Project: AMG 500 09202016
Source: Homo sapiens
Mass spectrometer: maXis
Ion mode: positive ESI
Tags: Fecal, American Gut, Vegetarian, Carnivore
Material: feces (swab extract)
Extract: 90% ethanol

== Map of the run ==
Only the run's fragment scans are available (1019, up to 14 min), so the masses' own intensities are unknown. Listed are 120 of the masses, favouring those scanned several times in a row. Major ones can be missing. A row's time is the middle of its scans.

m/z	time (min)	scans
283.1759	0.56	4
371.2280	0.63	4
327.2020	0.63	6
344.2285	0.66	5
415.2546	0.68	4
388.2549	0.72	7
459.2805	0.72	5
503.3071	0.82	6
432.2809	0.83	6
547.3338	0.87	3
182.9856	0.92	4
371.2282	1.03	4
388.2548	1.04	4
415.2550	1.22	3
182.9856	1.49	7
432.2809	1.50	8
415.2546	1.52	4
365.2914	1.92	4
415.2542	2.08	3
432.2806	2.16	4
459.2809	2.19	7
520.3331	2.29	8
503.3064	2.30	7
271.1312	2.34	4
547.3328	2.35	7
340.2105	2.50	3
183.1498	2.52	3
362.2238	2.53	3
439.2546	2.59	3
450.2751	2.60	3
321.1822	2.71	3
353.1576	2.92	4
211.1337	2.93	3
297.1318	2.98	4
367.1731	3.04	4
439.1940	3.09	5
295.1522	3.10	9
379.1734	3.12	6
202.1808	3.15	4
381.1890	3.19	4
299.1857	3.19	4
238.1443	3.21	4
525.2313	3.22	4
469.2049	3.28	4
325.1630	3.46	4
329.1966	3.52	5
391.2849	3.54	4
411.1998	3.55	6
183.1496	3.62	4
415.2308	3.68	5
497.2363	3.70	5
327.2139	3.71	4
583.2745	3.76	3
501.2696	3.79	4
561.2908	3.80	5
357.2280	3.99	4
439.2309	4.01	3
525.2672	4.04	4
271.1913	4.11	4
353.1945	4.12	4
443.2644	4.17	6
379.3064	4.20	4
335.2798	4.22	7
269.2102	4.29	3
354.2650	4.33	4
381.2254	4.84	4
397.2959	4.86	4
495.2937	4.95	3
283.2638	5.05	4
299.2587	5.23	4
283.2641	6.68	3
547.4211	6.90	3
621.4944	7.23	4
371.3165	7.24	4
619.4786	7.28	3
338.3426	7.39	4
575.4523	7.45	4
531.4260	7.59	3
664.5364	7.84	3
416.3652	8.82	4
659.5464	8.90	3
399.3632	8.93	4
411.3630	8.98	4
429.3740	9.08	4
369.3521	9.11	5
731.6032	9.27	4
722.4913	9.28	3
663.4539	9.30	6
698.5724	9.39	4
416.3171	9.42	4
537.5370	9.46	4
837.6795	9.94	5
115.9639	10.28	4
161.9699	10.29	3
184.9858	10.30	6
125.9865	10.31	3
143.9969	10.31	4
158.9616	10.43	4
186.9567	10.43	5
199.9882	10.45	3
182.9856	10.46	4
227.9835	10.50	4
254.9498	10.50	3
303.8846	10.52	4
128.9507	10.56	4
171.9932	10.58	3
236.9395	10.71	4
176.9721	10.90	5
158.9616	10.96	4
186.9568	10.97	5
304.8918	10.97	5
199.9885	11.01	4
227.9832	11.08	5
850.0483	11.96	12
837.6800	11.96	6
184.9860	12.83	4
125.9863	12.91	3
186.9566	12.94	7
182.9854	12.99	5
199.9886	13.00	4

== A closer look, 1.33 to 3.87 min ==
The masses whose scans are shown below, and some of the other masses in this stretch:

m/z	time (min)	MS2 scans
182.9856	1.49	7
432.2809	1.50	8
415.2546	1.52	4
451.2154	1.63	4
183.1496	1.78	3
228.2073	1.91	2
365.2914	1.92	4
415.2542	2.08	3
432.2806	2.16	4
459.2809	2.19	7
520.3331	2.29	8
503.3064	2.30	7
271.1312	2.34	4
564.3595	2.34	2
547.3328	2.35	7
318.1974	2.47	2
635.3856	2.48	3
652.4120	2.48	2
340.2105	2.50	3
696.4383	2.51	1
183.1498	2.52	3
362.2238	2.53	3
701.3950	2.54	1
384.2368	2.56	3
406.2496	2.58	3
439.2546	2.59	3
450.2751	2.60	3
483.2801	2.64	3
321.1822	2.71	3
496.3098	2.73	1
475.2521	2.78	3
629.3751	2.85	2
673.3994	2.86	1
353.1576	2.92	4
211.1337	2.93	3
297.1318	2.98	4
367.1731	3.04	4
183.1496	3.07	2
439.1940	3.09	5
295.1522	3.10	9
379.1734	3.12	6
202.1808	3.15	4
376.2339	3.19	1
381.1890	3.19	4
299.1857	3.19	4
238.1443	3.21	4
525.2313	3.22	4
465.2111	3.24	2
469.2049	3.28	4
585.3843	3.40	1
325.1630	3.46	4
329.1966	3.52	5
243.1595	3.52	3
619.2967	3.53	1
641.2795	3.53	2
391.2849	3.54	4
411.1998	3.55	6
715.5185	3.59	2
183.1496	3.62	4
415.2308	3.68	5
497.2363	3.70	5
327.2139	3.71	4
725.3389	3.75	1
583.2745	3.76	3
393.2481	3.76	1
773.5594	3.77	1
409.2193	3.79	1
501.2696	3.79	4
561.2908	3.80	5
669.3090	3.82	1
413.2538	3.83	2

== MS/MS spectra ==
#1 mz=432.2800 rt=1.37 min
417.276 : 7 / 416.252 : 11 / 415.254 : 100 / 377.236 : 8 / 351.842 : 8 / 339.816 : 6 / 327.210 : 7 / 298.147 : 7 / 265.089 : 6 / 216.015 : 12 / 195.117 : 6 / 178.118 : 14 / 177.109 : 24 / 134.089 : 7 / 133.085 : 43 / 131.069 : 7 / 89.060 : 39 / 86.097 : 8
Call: Best ion formula, uncertain: C18H42NO10+. A better scan would help confirm this. Estimated probability 0.81.
Peak assignments:
  86.097: C5H12N+
  89.060: C4H9O2+
  133.085: C6H13O3+
  195.117: C15H15+
  415.254: C18H39O10+ (loss of NH3)

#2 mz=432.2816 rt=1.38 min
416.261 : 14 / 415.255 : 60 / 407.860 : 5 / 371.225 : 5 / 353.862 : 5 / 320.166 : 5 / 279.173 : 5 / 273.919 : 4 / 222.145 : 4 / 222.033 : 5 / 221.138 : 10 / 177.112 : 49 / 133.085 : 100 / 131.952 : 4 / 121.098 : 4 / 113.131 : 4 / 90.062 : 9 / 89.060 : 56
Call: [M+NH4]+ of C18H38O10, probably Nonaethylene glycol, OCCOCCOCCOCCOCCOCCOCCOCCOCCO. Estimated probability 0.82.
Peak assignments:
  89.060: C4H9O2+
  133.085: C6H13O3+
  177.112: C8H17O4+
  221.138: C10H21O5+
  371.225: C16H35O9+ (loss of C2H7NO)
  415.255: C18H39O10+ (loss of NH3)
Chance of each structure for C18H38O10 [M+NH4]+:
  Nonaethylene glycol, OCCOCCOCCOCCOCCOCCOCCOCCOCCO: 0.82
  something else: 0.18

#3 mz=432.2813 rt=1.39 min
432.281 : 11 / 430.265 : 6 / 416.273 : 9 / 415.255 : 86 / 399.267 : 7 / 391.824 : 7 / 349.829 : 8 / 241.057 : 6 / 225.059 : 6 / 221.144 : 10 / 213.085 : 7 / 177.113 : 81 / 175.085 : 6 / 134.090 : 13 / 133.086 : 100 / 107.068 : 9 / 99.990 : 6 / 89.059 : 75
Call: [M+NH4]+ of C18H38O10; probably Nonaethylene glycol, OCCOCCOCCOCCOCCOCCOCCOCCOCCO or a near isomer. Estimated probability 0.86.
Peak assignments:
  89.059: C4H9O2+
  133.086: C6H13O3+
  177.113: C8H17O4+
  225.059: C7H13O8+
  415.255: C18H39O10+ (loss of NH3)
  432.281: C18H42NO10+ precursor
Chance of each structure for C18H38O10 [M+NH4]+:
  Nonaethylene glycol, OCCOCCOCCOCCOCCOCCOCCOCCOCCO: 0.37
  something else: 0.63

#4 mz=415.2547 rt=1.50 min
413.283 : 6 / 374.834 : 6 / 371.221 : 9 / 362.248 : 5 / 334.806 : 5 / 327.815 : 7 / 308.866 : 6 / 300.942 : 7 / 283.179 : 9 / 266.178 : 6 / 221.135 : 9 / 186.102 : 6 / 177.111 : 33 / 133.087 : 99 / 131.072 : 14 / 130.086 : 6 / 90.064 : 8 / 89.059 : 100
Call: Comes out with scan 2, and together they fit one molecule, C18H38O10, as [M+NH4]+ there and [M+H]+ here. [M+H]+ of C18H38O10, probably Nonaethylene glycol, OCCOCCOCCOCCOCCOCCOCCOCCOCCO. Estimated probability 0.89. Likely class: Organooxygen compounds. A better scan would help confirm this.
Peak assignments:
  89.059: C4H9O2+
  133.087: C6H13O3+
  177.111: C8H17O4+
Chance of each structure for C18H38O10 [M+H]+:
  Nonaethylene glycol, OCCOCCOCCOCCOCCOCCOCCOCCOCCO: 0.89
  something else: 0.11

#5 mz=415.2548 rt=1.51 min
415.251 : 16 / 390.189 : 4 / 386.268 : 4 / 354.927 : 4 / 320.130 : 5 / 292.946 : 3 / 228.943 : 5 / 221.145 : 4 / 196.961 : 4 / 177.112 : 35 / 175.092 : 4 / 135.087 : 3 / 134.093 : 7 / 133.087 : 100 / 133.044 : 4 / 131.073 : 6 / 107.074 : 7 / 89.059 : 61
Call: Appears at about the same time as scan 2, and together they fit one molecule, C18H38O10, as [M+NH4]+ there and [M+H]+ here. So this ion is probably C18H39O10+.

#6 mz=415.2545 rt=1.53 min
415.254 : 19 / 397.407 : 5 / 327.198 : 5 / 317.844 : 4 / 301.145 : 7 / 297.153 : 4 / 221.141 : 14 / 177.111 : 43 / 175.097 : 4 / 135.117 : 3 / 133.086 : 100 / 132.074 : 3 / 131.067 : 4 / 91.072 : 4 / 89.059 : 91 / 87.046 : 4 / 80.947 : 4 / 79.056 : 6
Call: Elutes with scan 2, and together they fit one molecule, C18H38O10, as [M+NH4]+ there and [M+H]+ here. [M+H]+ of C18H38O10, probably Nonaethylene glycol, OCCOCCOCCOCCOCCOCCOCCOCCOCCO. Estimated probability 0.82.
Peak assignments:
  89.059: C4H9O2+
  133.086: C6H13O3+
  177.111: C8H17O4+
  297.153: C12H25O8+ (loss of C6H14O2)
  415.254: C18H39O10+ precursor
Chance of each structure for C18H38O10 [M+H]+:
  Nonaethylene glycol, OCCOCCOCCOCCOCCOCCOCCOCCOCCO: 0.82
  something else: 0.18

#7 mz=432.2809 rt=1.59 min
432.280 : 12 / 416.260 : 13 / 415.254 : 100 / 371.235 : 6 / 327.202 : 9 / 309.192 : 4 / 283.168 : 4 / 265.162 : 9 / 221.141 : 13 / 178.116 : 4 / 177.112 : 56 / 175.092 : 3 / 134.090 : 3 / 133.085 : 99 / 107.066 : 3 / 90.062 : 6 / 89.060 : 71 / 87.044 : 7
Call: [M+NH4]+ of C18H38O10, probably Nonaethylene glycol, OCCOCCOCCOCCOCCOCCOCCOCCOCCO. Estimated probability 0.85. Likely class: Organooxygen compounds.
Peak assignments:
  87.044: C4H7O2+
  89.060: C4H9O2+
  133.085: C6H13O3+
  177.112: C8H17O4+
  221.141: C13H19NO2+•
  327.202: C14H31O8+ (loss of C4H11NO2)
  415.254: C18H39O10+ (loss of NH3)
  432.280: C18H42NO10+ precursor
Chance of each structure for C18H38O10 [M+NH4]+:
  Nonaethylene glycol, OCCOCCOCCOCCOCCOCCOCCOCCOCCO: 0.85
  something else: 0.15

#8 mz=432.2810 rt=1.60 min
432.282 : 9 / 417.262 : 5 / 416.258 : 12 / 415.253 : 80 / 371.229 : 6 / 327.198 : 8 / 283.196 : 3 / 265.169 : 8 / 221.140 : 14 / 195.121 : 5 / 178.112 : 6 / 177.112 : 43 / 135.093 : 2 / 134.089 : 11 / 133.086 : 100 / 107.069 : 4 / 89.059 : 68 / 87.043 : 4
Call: [M+NH4]+ of C18H38O10, probably Nonaethylene glycol, OCCOCCOCCOCCOCCOCCOCCOCCOCCO. Estimated probability 0.85.
Peak assignments:
  87.043: C4H7O2+
  89.059: C4H9O2+
  107.069: C4H11O3+
  133.086: C6H13O3+
  177.112: C8H17O4+
  221.140: C13H19NO2+•
  371.229: C16H35O9+ (loss of C2H7NO)
  415.253: C18H39O10+ (loss of NH3)
  432.282: C18H42NO10+ precursor
Chance of each structure for C18H38O10 [M+NH4]+:
  Nonaethylene glycol, OCCOCCOCCOCCOCCOCCOCCOCCOCCO: 0.85
  something else: 0.15

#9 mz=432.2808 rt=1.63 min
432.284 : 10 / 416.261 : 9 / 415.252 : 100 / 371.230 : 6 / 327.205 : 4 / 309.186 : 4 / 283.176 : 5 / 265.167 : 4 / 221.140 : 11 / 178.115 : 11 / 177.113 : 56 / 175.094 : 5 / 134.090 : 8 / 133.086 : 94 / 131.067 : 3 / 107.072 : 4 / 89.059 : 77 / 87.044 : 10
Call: [M+NH4]+ of C18H38O10, probably Nonaethylene glycol, OCCOCCOCCOCCOCCOCCOCCOCCOCCO. Estimated probability 0.85.
Peak assignments:
  87.044: C4H7O2+
  89.059: C4H9O2+
  133.086: C6H13O3+
  177.113: C8H17O4+
  221.140: C13H19NO2+•
  283.176: C12H27O7+ (loss of C6H15NO3)
  415.252: C18H39O10+ (loss of NH3)
  432.284: C18H42NO10+ precursor
Chance of each structure for C18H38O10 [M+NH4]+:
  Nonaethylene glycol, OCCOCCOCCOCCOCCOCCOCCOCCOCCO: 0.85
  something else: 0.15

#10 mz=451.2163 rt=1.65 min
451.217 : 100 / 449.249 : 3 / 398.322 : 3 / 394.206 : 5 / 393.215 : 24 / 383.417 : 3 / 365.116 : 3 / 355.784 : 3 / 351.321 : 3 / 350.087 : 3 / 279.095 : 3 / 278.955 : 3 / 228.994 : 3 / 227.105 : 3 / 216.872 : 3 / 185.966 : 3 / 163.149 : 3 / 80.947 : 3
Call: Best ion formula, uncertain: C25H31N4O2S+.

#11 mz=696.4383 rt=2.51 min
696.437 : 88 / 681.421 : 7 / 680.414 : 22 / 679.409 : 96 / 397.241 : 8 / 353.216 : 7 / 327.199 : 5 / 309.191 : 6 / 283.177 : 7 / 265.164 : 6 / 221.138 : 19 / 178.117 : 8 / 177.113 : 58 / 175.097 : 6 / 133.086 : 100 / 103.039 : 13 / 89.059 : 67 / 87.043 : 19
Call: [M+NH4]+ of C30H62O16, probably HO-PEG15-OH, OCCOCCOCCOCCOCCOCCOCCOCCOCCOCCOCCOCCOCCOCCOCCO. Estimated probability 0.75. Likely class: Organooxygen compounds.
Peak assignments:
  87.043: C4H7O2+
  89.059: C4H9O2+
  103.039: C4H7O3+
  133.086: C6H13O3+
  175.097: C8H15O4+
  221.138: C10H21O5+
  265.164: C12H25O6+
  309.191: C14H29O7+
  327.199: C14H31O8+
  353.216: C16H33O8+
  679.409: C30H63O16+ (loss of NH3)
  696.437: C30H66NO16+ precursor
Chance of each structure for C30H62O16 [M+NH4]+:
  HO-PEG15-OH, OCCOCCOCCOCCOCCOCCOCCOCCOCCOCCOCCOCCOCCOCCOCCO: 0.75
  something else: 0.25

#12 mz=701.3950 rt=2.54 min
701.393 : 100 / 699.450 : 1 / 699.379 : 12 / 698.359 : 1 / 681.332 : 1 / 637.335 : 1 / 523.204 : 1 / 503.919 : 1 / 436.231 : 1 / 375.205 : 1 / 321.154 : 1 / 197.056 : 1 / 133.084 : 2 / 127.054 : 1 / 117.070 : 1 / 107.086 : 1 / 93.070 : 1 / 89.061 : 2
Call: Appears at about the same time as scan 11, and the two masses fit one molecule, C30H62O16, as [M+NH4]+ there and [M+Na]+ here. That would make the ion C30H62NaO16+.

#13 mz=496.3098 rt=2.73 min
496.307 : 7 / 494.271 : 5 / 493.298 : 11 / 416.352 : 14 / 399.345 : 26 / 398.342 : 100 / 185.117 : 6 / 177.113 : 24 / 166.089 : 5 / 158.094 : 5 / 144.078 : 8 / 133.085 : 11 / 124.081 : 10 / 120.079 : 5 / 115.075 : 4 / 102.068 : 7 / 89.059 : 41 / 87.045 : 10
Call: C27H46NO5S+; most likely C27H45NO5S as [M+H]+. No structure assigned. Estimated probability 0.82.
Peak assignments:
  115.075: C6H11O2+
  166.089: C6H16NO2S+
  185.117: C10H17O3+
  398.342: C27H44NO+ (loss of H2O4S)
  416.352: C27H46NO2+ (loss of SO3)
  496.307: C27H46NO5S+ precursor
Chance of each structure for C27H45NO5S [M+H]+:
  CC(C)CCCC(C)C1CCC2C3CC(=NO)C4=CC(OS(=O)(=O)O)CCC4(C)C3CCC12C: 0.38
  something else: 0.62

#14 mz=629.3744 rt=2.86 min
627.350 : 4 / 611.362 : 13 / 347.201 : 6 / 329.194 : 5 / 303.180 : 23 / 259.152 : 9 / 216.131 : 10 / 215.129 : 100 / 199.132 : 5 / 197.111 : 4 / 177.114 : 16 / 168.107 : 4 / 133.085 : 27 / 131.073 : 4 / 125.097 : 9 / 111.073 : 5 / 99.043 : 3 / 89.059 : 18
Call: Best ion formula, uncertain: C29H57O14+. A better scan would help confirm this.

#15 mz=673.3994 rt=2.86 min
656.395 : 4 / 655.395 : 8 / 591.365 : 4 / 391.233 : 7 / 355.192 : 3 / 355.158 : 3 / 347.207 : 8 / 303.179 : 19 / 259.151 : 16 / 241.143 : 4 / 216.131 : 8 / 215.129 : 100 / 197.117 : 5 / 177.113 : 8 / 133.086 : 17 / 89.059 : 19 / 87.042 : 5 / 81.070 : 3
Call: C31H61O15+; most likely C31H60O15 as [M+H]+. No structure assigned.

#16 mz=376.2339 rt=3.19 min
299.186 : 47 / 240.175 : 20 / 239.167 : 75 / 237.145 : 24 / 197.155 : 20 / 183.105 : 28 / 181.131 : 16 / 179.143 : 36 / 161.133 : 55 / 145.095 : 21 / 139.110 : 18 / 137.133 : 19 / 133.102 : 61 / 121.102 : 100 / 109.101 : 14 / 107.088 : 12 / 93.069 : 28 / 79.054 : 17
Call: Ion formula C18H34NO7+; adduct and structure open. A better scan would help confirm this. Estimated probability 0.94.
Peak assignments:
  79.054: C6H7+
  93.069: C7H9+
  109.101: C8H13+
  121.102: C9H13+
  137.133: C10H17+
  139.110: C9H15O+
  161.133: C12H17+
  179.143: C12H19O+ (loss of C6H15NO6)
  183.105: C13H13N+•
  239.167: C17H21N+•
  240.175: C17H22N+
  299.186: C16H27O5+ (loss of C2H7NO2)

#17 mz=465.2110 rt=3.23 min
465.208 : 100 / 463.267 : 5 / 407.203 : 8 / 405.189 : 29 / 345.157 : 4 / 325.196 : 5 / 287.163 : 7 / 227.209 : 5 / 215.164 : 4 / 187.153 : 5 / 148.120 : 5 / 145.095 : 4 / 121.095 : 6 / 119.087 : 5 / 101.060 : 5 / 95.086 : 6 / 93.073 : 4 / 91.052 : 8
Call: Best ion formula, uncertain: C22H34NaO9+. A better scan would help confirm this.

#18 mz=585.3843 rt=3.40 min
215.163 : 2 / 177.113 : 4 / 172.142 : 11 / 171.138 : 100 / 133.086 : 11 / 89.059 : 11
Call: [M+H]+ of C28H56O12; best candidate, uncertain: CCCCCCCC(=O)OCCOCCOCCOCCOCCOCCOCCOCCOCCOCCO. Estimated probability 0.55.
Peak assignments:
  89.059: C4H9O2+
  133.086: C6H13O3+
  171.138: C10H19O2+
Chance of each structure for C28H56O12 [M+H]+:
  CCCCCCCC(=O)OCCOCCOCCOCCOCCOCCOCCOCCOCCOCCO: 0.55
  CCCCC(CC)C(=O)OCCOCCOCCOCCOCCOCCOCCOCCOCCOCCO: 0.11
  something else: 0.34

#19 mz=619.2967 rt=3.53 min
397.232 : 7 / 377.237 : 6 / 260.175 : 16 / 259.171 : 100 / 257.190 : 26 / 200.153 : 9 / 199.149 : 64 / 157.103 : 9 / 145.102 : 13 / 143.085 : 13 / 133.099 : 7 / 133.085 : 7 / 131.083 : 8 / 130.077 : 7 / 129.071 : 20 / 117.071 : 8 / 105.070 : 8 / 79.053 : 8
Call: Fragments with one fitting formula: 145.102 C11H13+, 143.085 C11H11+, 105.070 C8H9+.

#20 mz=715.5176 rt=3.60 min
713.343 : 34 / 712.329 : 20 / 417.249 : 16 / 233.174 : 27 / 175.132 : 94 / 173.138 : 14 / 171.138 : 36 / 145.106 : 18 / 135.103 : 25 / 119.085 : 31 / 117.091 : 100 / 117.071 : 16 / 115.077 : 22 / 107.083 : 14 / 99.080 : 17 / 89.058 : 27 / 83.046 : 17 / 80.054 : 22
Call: Best ion formula, uncertain: C36H75O13+.

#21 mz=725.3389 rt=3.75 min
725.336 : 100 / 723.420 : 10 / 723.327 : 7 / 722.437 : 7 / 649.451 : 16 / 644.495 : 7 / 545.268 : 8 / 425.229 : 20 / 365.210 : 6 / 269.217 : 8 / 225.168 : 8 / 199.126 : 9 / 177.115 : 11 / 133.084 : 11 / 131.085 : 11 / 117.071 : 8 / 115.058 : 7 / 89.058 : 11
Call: Fragments with one fitting formula: 131.085 C10H11+.

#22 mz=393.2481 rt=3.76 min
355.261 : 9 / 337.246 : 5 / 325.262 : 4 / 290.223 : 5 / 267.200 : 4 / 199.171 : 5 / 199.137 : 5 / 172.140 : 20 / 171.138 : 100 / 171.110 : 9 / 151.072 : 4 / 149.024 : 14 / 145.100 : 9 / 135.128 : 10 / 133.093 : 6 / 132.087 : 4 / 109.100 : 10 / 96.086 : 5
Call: Best ion formula, uncertain: C19H37O8+. Estimated probability 0.79.
Peak assignments:
  149.024: C8H5O3+
  171.138: C10H19O2+

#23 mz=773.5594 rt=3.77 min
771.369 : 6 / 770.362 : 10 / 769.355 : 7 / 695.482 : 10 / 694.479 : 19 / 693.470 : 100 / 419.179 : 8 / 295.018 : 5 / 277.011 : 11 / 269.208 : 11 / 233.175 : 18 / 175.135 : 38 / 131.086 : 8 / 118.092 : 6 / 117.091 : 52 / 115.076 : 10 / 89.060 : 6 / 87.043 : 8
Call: Best ion formula, uncertain: C39H81O14+. A better scan would help confirm this. Much of the strong signal is not assigned to this ion.

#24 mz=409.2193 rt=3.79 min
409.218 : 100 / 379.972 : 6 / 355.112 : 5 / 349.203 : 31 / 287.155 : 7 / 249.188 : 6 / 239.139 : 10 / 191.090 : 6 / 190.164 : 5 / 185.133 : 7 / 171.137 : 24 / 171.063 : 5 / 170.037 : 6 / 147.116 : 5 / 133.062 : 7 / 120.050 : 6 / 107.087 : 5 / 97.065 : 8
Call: Best ion formula, uncertain: C20H34NaO7+.

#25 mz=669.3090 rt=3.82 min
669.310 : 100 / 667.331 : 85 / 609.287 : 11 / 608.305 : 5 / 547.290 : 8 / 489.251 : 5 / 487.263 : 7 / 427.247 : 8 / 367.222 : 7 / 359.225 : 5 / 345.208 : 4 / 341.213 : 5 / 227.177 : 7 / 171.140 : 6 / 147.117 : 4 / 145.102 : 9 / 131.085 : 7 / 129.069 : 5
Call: Best ion formula, uncertain: C31H50NaO14+. A better scan would help confirm this.

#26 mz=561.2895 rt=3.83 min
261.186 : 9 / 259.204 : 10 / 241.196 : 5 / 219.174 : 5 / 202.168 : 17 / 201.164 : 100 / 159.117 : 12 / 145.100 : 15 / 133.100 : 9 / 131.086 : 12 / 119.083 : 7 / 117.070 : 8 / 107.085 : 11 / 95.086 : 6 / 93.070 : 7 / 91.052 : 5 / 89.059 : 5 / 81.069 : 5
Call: Best ion formula, uncertain: C27H45O12+. This ion alone may not settle the call. Estimated probability 0.58.
Peak assignments:
  81.069: C6H9+
  89.059: C4H9O2+
  93.070: C7H9+
  95.086: C7H11+
  107.085: C8H11+
  117.070: C9H9+
  131.086: C10H11+
  133.100: C10H13+
  159.117: C12H15+
  201.164: C15H21+
  219.174: C15H23O+
  241.196: C18H25+
  259.204: C18H27O+
  261.186: C17H25O2+

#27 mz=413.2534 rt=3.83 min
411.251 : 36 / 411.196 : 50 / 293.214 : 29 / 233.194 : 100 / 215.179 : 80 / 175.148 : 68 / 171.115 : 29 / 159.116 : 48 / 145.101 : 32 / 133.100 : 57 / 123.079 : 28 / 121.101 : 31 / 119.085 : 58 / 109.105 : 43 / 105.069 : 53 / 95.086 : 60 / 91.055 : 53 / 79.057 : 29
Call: Best ion formula, uncertain: C22H37O7+. A better scan would help confirm this.

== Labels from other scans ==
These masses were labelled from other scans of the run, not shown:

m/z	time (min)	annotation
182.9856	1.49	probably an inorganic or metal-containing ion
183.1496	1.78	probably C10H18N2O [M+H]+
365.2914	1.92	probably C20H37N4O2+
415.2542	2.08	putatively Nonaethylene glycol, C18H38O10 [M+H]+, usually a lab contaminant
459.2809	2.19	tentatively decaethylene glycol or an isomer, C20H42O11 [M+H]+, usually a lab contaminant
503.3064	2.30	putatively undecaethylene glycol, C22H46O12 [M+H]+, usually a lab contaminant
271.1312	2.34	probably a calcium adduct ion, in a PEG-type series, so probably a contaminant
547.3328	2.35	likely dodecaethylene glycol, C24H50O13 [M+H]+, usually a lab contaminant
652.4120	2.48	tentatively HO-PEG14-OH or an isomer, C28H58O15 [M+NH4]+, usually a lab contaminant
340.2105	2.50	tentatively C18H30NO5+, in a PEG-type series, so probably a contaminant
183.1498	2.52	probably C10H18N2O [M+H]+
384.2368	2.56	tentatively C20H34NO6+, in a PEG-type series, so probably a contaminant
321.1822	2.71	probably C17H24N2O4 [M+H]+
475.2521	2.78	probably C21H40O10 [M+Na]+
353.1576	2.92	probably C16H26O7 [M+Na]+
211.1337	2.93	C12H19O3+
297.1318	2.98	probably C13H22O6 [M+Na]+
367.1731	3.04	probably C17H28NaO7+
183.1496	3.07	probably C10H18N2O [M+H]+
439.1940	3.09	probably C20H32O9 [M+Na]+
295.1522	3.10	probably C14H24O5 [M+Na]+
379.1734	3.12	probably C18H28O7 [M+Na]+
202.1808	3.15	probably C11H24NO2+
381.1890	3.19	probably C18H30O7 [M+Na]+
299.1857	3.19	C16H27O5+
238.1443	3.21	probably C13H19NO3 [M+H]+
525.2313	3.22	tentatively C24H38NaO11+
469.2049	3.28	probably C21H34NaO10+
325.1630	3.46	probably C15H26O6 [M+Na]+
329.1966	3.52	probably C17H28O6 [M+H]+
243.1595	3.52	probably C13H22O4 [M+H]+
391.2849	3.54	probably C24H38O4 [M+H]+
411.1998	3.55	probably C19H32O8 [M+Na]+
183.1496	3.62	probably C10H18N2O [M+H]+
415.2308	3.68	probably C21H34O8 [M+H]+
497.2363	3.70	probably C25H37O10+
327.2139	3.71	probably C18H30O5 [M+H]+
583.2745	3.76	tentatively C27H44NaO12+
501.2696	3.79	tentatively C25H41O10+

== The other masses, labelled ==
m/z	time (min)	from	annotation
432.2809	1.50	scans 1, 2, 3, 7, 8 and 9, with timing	probably [M+NH4]+ of the molecule that gives 415.2546 (likely Nonaethylene glycol), usually a lab contaminant
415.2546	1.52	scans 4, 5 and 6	likely Nonaethylene glycol, C18H38O10 [M+H]+, usually a lab contaminant
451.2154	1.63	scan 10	tentatively C25H31N4O2S+
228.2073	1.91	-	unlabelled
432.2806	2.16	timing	probably [M+NH4]+ of the molecule that gives 415.2542 (putatively Nonaethylene glycol), usually a lab contaminant
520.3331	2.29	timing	probably [M+NH4]+ of the molecule that gives 503.3064 (putatively undecaethylene glycol), usually a lab contaminant
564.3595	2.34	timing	probably [M+NH4]+ of the molecule that gives 547.3328 (likely dodecaethylene glycol), usually a lab contaminant
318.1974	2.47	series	probably an ethoxylated polymer, in a series 44.026 Da apart in neutral mass
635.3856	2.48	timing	probably [M+H]+ of the molecule that gives 652.4120 (tentatively HO-PEG14-OH or an isomer), usually a lab contaminant
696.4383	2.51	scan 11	likely HO-PEG15-OH, C30H62O16 [M+NH4]+, usually a lab contaminant
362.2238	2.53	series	probably an ethoxylated polymer, in a series 44.026 Da apart in neutral mass
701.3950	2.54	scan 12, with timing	probably [M+Na]+ of the molecule that gives 696.4383 (likely HO-PEG15-OH), usually a lab contaminant
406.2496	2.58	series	probably an ethoxylated polymer, in a series 44.026 Da apart in neutral mass
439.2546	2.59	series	probably an ethoxylated polymer, in a series 44.026 Da apart in neutral mass
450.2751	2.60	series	probably an ethoxylated polymer, in a series 44.026 Da apart in neutral mass
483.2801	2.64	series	probably an ethoxylated polymer, in a series 44.026 Da apart in neutral mass
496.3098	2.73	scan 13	probably C27H45NO5S [M+H]+
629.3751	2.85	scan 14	tentatively C29H57O14+
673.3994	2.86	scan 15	probably C31H60O15 [M+H]+
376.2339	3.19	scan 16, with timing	probably [M+NH4]+ of the molecule that gives 381.1890 (C18H30O7)
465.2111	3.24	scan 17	tentatively C22H34NaO9+
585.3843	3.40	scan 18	tentatively CCCCCCCC(=O)OCCOCCOCCOCCOCCOCCOCCOCCOCCOCCO, C28H56O12 [M+H]+, usually a lab contaminant
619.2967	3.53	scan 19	unlabelled
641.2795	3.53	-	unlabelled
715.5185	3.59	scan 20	tentatively C36H75O13+
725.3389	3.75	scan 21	unlabelled
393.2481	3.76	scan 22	tentatively C19H37O8+
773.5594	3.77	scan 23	tentatively C39H81O14+ (the spectrum may be mixed)
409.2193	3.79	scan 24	tentatively C20H34NaO7+
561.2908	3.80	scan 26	tentatively C27H45O12+
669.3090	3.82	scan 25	tentatively C31H50NaO14+
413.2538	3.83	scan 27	tentatively C22H37O7+

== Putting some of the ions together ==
- At 1.52 min, 2 masses probably come from one molecule, likely Nonaethylene glycol (C18H38O10), usually a lab contaminant: 415.2546 [M+H]+ and 432.2809 [M+NH4]+.
- At 2.08 min, 2 masses probably come from one molecule, putatively Nonaethylene glycol (C18H38O10), usually a lab contaminant: 415.2542 [M+H]+ and 432.2806 [M+NH4]+.
- At 2.30 min, 2 masses probably come from one molecule, putatively undecaethylene glycol (C22H46O12), usually a lab contaminant: 503.3064 [M+H]+ and 520.3331 [M+NH4]+.
- At 2.35 min, 2 masses probably come from one molecule, likely dodecaethylene glycol (C24H50O13), usually a lab contaminant: 547.3328 [M+H]+ and 564.3595 [M+NH4]+.
- At 2.48 min, 2 masses probably come from one molecule, tentatively HO-PEG14-OH or an isomer (C28H58O15), usually a lab contaminant: 652.4120 [M+NH4]+ and 635.3856 [M+H]+.
- At 2.51 min, 2 masses probably come from one molecule, likely HO-PEG15-OH (C30H62O16), usually a lab contaminant: 696.4383 [M+NH4]+ and 701.3950 [M+Na]+.
- At 3.19 min, 2 masses probably come from one molecule, C18H30O7: 381.1890 [M+Na]+ and 376.2339 [M+NH4]+.